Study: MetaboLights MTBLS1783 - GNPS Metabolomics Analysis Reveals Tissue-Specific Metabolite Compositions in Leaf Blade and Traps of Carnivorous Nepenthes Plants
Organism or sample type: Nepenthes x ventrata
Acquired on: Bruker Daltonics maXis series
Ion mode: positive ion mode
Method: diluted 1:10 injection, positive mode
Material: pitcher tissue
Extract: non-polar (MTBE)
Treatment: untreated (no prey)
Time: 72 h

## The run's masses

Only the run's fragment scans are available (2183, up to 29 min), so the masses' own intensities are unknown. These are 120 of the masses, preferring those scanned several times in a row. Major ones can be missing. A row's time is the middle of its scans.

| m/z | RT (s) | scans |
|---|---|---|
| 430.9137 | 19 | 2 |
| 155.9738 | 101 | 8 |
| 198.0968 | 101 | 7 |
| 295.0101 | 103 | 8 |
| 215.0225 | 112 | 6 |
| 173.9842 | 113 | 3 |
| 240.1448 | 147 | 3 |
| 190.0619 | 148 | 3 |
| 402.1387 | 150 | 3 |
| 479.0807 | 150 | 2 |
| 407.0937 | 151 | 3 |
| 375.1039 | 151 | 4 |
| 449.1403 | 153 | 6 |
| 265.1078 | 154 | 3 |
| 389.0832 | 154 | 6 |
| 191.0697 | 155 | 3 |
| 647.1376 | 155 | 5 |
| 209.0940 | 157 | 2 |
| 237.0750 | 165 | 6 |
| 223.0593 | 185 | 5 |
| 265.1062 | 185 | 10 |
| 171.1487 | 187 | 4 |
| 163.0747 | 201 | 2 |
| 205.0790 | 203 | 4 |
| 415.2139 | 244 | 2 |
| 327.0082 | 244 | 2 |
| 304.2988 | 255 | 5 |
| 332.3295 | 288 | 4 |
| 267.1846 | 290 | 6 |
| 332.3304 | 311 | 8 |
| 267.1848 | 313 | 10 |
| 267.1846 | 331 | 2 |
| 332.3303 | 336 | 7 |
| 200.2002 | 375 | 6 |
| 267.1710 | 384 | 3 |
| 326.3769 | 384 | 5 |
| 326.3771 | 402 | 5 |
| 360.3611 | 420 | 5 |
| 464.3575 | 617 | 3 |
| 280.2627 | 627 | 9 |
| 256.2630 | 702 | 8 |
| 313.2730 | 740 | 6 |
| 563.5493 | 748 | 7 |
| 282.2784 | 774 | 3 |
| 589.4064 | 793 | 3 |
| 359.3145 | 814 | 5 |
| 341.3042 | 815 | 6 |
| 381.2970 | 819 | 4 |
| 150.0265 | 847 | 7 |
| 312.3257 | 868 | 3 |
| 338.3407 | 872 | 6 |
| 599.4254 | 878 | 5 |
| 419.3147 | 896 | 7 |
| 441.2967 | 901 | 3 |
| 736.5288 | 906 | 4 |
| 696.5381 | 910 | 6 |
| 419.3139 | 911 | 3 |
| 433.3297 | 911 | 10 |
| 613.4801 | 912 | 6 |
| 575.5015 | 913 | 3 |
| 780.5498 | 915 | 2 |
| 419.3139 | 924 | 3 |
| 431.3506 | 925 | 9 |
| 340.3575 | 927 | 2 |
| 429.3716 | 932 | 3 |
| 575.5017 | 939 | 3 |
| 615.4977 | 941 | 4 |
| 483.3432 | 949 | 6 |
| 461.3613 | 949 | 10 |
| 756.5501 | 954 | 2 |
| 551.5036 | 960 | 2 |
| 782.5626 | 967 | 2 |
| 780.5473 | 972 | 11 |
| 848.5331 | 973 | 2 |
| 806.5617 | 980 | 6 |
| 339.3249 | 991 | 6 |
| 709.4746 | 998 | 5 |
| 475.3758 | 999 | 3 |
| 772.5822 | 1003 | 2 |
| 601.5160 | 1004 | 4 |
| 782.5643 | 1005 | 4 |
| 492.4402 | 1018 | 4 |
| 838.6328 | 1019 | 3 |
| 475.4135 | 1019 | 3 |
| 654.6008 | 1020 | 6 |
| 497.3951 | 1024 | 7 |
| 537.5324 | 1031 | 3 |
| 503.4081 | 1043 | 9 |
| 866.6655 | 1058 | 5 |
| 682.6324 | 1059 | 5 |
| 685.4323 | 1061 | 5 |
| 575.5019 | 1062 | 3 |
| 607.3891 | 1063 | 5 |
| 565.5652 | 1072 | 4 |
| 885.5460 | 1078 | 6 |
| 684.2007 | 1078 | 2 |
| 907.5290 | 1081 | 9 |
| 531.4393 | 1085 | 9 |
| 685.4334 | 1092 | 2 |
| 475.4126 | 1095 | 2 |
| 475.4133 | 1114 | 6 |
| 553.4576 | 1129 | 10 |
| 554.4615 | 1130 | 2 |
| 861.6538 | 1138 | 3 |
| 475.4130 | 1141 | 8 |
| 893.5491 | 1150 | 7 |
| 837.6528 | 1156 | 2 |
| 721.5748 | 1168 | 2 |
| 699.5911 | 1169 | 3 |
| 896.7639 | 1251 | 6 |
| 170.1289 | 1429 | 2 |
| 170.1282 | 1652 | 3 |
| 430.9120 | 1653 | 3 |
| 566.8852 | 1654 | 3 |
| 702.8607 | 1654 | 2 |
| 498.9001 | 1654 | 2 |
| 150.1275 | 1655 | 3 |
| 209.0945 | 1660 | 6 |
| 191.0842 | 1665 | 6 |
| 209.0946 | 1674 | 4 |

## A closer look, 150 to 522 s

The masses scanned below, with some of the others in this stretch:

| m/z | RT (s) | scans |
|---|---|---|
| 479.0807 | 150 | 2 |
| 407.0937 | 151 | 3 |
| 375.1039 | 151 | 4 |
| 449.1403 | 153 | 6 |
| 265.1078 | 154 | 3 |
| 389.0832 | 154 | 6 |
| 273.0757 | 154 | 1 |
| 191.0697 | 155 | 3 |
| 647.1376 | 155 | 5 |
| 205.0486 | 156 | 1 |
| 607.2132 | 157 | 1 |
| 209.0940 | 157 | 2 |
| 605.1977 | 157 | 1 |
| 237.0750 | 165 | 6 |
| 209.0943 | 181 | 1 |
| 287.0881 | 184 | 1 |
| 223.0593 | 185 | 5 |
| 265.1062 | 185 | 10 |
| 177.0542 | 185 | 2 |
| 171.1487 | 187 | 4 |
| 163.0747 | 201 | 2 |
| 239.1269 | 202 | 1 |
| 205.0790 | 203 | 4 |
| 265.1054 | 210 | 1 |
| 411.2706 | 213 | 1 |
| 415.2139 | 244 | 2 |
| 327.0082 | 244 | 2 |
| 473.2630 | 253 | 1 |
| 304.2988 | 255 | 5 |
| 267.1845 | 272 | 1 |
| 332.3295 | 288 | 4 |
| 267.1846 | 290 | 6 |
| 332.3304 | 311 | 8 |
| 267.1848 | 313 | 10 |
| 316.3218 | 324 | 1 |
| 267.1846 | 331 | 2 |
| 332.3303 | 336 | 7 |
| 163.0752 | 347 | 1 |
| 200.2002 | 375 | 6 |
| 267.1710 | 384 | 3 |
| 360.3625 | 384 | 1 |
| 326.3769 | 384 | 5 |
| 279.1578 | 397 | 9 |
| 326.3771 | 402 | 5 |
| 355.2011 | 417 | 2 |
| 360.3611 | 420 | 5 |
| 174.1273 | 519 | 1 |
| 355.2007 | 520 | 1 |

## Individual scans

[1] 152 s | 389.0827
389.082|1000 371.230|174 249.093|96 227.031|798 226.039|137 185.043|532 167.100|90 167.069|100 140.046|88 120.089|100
Ion formula probably C17H18NaO9+. Confidence 0.59.
Assigned peaks: 140.046 C7H8O3+•; 167.069 C9H11O3+; 227.031 C11H8NaO4+; 389.082 C17H18NaO9+ precursor

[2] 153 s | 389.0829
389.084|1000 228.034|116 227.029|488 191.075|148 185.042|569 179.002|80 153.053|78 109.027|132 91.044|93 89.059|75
Ion formula probably C17H18NaO9+.

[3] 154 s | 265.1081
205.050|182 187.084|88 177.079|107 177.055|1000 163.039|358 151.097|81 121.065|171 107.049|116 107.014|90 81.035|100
Ion C14H17O5+, likely [M+H]+ of C14H16O5; structure open. A better scan would help confirm this. Confidence 0.91.
Assigned peaks: 107.049 C7H7O+; 121.065 C8H9O+; 163.039 C9H7O3+; 177.055 C10H9O3+; 205.050 C11H9O4+

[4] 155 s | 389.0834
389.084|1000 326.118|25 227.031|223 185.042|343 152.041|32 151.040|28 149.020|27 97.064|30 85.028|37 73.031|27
Ion C17H18NaO9+, likely [M+Na]+ of C17H18O9; structure open. Confidence 0.83.
Assigned peaks: 85.028 C4H5O2+; 97.064 C6H9O+; 149.020 C6H6NaO3+; 151.040 C8H7O3+; 185.042 C6H10NaO5+; 227.031 C11H8NaO4+; 389.084 C17H18NaO9+ precursor

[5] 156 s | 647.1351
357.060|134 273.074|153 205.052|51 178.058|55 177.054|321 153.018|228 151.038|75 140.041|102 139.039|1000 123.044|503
Formula candidates: C28H27N2O16+, score 0.09.

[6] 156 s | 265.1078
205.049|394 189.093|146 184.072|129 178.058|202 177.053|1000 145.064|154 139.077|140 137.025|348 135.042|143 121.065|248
Ion C14H17O5+, likely [M+H]+ of C14H16O5; structure open. A better scan would help confirm this. Confidence 0.91.
Assigned peaks: 121.065 C8H9O+; 145.064 C10H9O+; 177.053 C10H9O3+; 205.049 C11H9O4+

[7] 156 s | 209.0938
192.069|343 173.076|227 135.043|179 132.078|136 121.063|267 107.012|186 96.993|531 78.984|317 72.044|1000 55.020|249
The ion is C7H17N2O3S+. A better scan would help confirm this.

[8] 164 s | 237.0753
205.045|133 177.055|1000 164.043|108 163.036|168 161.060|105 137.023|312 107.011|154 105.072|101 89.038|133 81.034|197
Ion C12H13O5+, likely [M+H]+ of C12H12O5; structure open. Confidence 0.72.
Assigned peaks: 81.034 C5H5O+; 89.038 C7H5+; 137.023 C7H5O3+; 161.060 C10H9O2+; 177.055 C10H9O3+

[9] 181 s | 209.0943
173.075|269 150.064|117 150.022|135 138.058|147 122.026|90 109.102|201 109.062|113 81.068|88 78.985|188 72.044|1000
Ion formula probably C7H17N2O3S+. This spectrum alone may not be enough to confirm it. Confidence 0.75.
Assigned peaks: 72.044 C3H6NO+; 78.985 CH3O2S+; 122.026 C3H8NO2S+; 138.058 C4H12NO2S+; 150.022 C4H8NO3S+; 173.075 C7H13N2OS+

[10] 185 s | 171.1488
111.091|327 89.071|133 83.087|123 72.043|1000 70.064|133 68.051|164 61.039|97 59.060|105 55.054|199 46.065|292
Likely 3-Cyclohexyl-1,1-dimethylurea, CN(C)C(=O)NC1CCCCC1 (C9H18N2O, [M+H]+). Confidence 0.85.
Ranked candidates for C9H18N2O [M+H]+: 0.85 3-Cyclohexyl-1,1-dimethylurea, CN(C)C(=O)NC1CCCCC1; 0.15 other
Assigned peaks: 46.065 C2H8N+; 55.054 C4H7+; 59.060 C2H7N2+; 72.043 C3H6NO+; 89.071 C3H9N2O+; 111.091 C6H11N2+

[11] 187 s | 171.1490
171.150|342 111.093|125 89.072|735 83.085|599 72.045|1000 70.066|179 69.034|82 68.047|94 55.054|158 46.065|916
Likely 3-Cyclohexyl-1,1-dimethylurea, CN(C)C(=O)NC1CCCCC1 (C9H18N2O, [M+H]+). Confidence 0.89.
Ranked candidates for C9H18N2O [M+H]+: 0.89 3-Cyclohexyl-1,1-dimethylurea, CN(C)C(=O)NC1CCCCC1; 0.11 other
Assigned peaks: 46.065 C2H8N+; 55.054 C4H7+; 69.034 C4H5O+; 72.045 C3H6NO+; 83.085 C6H11+ from *C1CCCCC1; 89.072 C3H9N2O+; 171.150 C9H19N2O+ precursor

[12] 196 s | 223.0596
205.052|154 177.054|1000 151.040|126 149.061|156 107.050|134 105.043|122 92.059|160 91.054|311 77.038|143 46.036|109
Ion C11H11O5+, likely [M+H]+ of C11H10O5; structure open. Confidence 0.84.
Assigned peaks: 77.038 C6H5+; 91.054 C7H7+; 107.050 C7H7O+; 151.040 C8H7O3+; 177.054 C10H9O3+

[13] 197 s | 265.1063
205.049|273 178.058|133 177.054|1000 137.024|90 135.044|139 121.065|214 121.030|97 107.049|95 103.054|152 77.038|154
Ion C14H17O5+, likely [M+H]+ of C14H16O5; structure open. Confidence 0.89.
Assigned peaks: 77.038 C6H5+; 103.054 C8H7+; 107.049 C7H7O+; 121.065 C8H9O+; 135.044 C8H7O2+; 137.024 C7H5O3+; 177.054 C10H9O3+; 205.049 C11H9O4+

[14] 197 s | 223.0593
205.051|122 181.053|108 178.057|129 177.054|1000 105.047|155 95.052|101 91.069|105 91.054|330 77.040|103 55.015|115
Ion C11H11O5+, likely [M+H]+ of C11H10O5; structure open. A better scan would help confirm this. Confidence 0.78.
Assigned peaks: 77.040 C6H5+; 91.054 C7H7+; 177.054 C10H9O3+

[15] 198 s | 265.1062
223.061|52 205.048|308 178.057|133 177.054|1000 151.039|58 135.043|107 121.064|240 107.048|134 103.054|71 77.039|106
Ion C14H17O5+, likely [M+H]+ of C14H16O5; structure open. Confidence 0.89.
Assigned peaks: 77.039 C6H5+; 103.054 C8H7+; 107.048 C7H7O+; 121.064 C8H9O+; 135.043 C8H7O2+; 151.039 C8H7O3+; 177.054 C10H9O3+; 205.048 C11H9O4+; 223.061 C11H11O5+

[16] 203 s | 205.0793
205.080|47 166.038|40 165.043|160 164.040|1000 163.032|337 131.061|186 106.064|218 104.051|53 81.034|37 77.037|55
Ion C11H13N2S+, likely [M+H]+ of C11H12N2S; structure open. A better scan would help confirm this. Confidence 0.72.
Ranked candidates for C11H12N2S [M+H]+: 0.19 1-methyl-2-prop-2-enylsulfanylbenzimidazole, C=CCSc1nc2ccccc2n1C; 0.81 other
Assigned peaks: 131.061 C8H7N2+; 163.032 C8H7N2S+; 164.040 C8H8N2S+•; 205.080 C11H13N2S+ precursor

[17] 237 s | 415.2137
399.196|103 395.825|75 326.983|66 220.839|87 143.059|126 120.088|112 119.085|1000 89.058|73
Formula candidates: C24H32ClN2O2+, score 0.12. By mass alone: 119.085 C9H11+, 89.058 C4H9O2+.

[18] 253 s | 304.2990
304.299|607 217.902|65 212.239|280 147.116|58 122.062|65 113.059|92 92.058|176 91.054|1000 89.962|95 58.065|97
[M]+ of C21H38N: Benzododecinium, CCCCCCCCCCCC[N+](C)(C)Cc1ccccc1, or an isomer much like it. Confidence 0.90. Class: Benzene and substituted derivatives. A better scan would help confirm this.
Assigned peaks: 58.065 C3H8N+; 91.054 C7H7+; 147.116 C11H15+; 304.299 C21H38N+ precursor

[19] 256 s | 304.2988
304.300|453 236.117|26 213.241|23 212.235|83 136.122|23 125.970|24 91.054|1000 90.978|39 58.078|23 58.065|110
The ion is C21H38N+. A better scan would help confirm this. Confidence 0.97.
Assigned peaks: 58.065 C3H8N+; 91.054 C7H7+; 304.300 C21H38N+ precursor

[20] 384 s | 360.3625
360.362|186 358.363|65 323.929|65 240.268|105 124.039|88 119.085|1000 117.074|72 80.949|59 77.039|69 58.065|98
[M]+ of C25H46N; a weak lead is (4-ethylphenyl)methyl-dimethyl-tetradecylazanium, CCCCCCCCCCCCCC[N+](C)(C)Cc1ccc(CC)cc1 or something close to it. Confidence 0.52.
Ranked candidates for C25H46N [M]+: 0.35 (4-ethylphenyl)methyl-dimethyl-tetradecylazanium, CCCCCCCCCCCCCC[N+](C)(C)Cc1ccc(CC)cc1; 0.65 other
Assigned peaks: 58.065 C3H8N+; 77.039 C6H5+; 119.085 C9H11+; 240.268 C16H34N+; 360.362 C25H46N+ precursor

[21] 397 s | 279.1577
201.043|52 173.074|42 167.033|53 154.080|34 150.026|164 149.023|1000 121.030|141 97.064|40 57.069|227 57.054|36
[M+H]+ of C16H22O4; a weak lead is Dibutyl phthalate, CCCCOC(=O)c1ccccc1C(=O)OCCCC or something close to it. Confidence 0.66. Class: Benzene and substituted derivatives. A better scan would help confirm this.
Assigned peaks: 57.069 C4H9+; 149.023 C8H5O3+; 167.033 C8H7O4+

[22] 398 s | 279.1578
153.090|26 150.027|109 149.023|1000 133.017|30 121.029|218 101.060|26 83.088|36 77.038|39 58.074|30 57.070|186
Ion C16H23O4+, likely [M+H]+ of C16H22O4; structure open. Confidence 0.95. Class: Benzene and substituted derivatives.
Assigned peaks: 57.070 C4H9+; 121.029 C7H5O2+; 149.023 C8H5O3+

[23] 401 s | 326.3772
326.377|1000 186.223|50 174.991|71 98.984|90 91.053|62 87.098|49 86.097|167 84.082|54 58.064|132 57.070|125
Ion formula probably C22H48N+.

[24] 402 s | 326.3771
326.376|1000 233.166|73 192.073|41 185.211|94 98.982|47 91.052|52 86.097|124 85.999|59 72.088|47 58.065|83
Ion formula probably C22H48N+.

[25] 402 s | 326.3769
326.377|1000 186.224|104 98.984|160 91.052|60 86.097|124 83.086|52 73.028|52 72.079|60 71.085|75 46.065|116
Ion formula probably C22H48N+.

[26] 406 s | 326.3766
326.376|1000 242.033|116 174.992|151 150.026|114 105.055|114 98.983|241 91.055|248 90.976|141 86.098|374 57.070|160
Ion formula probably C22H48N+.

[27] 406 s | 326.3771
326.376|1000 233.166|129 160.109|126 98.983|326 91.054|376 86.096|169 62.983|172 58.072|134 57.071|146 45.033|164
Ion formula probably C22H48N+.

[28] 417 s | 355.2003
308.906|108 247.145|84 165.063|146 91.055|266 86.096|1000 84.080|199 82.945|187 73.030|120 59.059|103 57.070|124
Ion formula probably C21H27N2O3+. This spectrum alone may not be enough to confirm it. Confidence 0.58.
Assigned peaks: 57.070 C4H9+; 59.059 C2H7N2+; 73.030 C3H5O2+; 84.080 C5H10N+; 86.096 C5H12N+; 247.145 C14H19N2O2+

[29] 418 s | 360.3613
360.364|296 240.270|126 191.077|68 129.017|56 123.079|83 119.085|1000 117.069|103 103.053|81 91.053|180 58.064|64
Ion C25H46N+, likely [M]+ of C25H46N; structure open. Confidence 0.87.
Ranked candidates for C25H46N [M]+: 0.52 (4-ethylphenyl)methyl-dimethyl-tetradecylazanium, CCCCCCCCCCCCCC[N+](C)(C)Cc1ccc(CC)cc1; 0.48 other
Assigned peaks: 58.064 C3H8N+; 91.053 C7H7+; 103.053 C8H7+; 117.069 C9H9+; 119.085 C9H11+; 240.270 C16H34N+; 360.364 C25H46N+ precursor

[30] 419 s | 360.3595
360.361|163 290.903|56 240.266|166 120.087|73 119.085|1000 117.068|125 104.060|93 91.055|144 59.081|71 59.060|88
The ion is C25H46N+. A better scan would help confirm this. Confidence 0.97.
Assigned peaks: 91.055 C7H7+; 117.068 C9H9+; 119.085 C9H11+; 240.266 C16H34N+; 360.361 C25H46N+ precursor

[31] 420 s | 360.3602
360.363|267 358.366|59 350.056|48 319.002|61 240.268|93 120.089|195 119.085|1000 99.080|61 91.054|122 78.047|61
[M]+ of C25H46N; a weak lead is (4-ethylphenyl)methyl-dimethyl-tetradecylazanium, CCCCCCCCCCCCCC[N+](C)(C)Cc1ccc(CC)cc1 or something close to it. A better scan would help confirm this. Confidence 0.56.
Assigned peaks: 91.054 C7H7+; 119.085 C9H11+; 240.268 C16H34N+; 360.363 C25H46N+ precursor

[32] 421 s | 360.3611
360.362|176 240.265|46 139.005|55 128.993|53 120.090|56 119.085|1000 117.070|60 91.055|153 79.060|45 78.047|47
The ion is C25H46N+. A better scan would help confirm this. Confidence 0.97.
Assigned peaks: 91.055 C7H7+; 117.070 C9H9+; 119.085 C9H11+; 360.362 C25H46N+ precursor

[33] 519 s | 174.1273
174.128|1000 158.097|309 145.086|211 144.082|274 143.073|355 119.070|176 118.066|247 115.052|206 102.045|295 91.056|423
Ion C12H16N+, likely [M+H]+ of C12H15N; structure open.

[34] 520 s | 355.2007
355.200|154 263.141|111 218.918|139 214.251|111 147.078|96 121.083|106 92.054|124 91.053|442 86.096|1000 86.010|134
By mass alone: 86.096 C5H12N+. Commonly read as 86.096 (leucine or isoleucine immonium), though other structures fit.

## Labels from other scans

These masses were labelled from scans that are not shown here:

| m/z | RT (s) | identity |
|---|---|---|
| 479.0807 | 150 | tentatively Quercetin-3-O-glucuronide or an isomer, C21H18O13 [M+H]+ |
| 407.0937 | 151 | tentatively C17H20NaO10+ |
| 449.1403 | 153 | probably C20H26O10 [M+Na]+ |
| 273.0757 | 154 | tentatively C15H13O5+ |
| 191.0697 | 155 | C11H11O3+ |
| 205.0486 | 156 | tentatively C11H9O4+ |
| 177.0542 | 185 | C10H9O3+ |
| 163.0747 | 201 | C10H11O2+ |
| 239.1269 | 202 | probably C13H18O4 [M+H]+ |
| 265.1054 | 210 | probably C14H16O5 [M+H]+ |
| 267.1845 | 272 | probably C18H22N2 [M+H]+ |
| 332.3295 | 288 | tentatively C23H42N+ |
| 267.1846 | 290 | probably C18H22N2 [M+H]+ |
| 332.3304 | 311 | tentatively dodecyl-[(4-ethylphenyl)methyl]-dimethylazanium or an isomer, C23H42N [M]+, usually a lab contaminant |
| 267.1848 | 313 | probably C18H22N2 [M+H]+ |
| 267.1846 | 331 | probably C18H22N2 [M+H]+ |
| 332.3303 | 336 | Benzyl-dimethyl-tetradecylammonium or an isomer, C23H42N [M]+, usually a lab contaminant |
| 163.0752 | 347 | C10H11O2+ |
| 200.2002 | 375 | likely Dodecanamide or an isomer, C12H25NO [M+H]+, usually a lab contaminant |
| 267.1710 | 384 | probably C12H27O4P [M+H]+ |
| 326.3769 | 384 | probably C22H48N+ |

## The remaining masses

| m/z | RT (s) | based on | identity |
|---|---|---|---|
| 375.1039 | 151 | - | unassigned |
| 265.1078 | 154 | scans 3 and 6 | probably C14H16O5 [M+H]+ |
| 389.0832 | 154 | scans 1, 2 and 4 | probably C17H18O9 [M+Na]+ |
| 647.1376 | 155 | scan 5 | unassigned |
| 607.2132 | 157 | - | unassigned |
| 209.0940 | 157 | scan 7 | probably C7H17N2O3S+ |
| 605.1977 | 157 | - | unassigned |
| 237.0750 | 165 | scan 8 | probably C12H12O5 [M+H]+ |
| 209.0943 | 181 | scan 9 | tentatively C7H17N2O3S+ |
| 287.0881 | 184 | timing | probably [M+Na]+ of the molecule that gives 265.1062 (C14H16O5) |
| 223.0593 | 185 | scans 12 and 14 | probably C11H10O5 [M+H]+ |
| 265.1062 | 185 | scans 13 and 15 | probably C14H16O5 [M+H]+ |
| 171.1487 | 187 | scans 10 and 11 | likely 3-Cyclohexyl-1,1-dimethylurea, C9H18N2O [M+H]+ |
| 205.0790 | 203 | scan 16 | probably C11H12N2S [M+H]+ |
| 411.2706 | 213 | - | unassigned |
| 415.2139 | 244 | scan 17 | unassigned |
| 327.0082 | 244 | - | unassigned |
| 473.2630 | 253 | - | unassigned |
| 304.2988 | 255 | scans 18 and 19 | likely Benzododecinium or an isomer, C21H38N [M]+, usually a lab contaminant |
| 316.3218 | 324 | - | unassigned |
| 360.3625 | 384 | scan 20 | tentatively (4-ethylphenyl)methyl-dimethyl-tetradecylazanium or an isomer, C25H46N [M]+, usually a lab contaminant |
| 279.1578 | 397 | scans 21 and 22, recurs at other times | tentatively Dibutyl phthalate or an isomer, C16H22O4 [M+H]+, usually a lab contaminant (perhaps background, or a peak's tail) |
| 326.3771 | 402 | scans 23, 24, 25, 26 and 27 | tentatively C22H48N+ |
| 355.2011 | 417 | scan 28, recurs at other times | tentatively C21H27N2O3+ (perhaps background, or a peak's tail) |
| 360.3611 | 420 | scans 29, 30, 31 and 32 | tentatively (4-ethylphenyl)methyl-dimethyl-tetradecylazanium or an isomer, C25H46N [M]+, usually a lab contaminant |
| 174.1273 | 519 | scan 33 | probably C12H15N [M+H]+ |
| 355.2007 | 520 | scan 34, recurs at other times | unassigned (perhaps background, or a peak's tail) |

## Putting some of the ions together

- At 185 s, 2 masses probably come from one molecule, C14H16O5: 265.1062 [M+H]+ and 287.0881 [M+Na]+.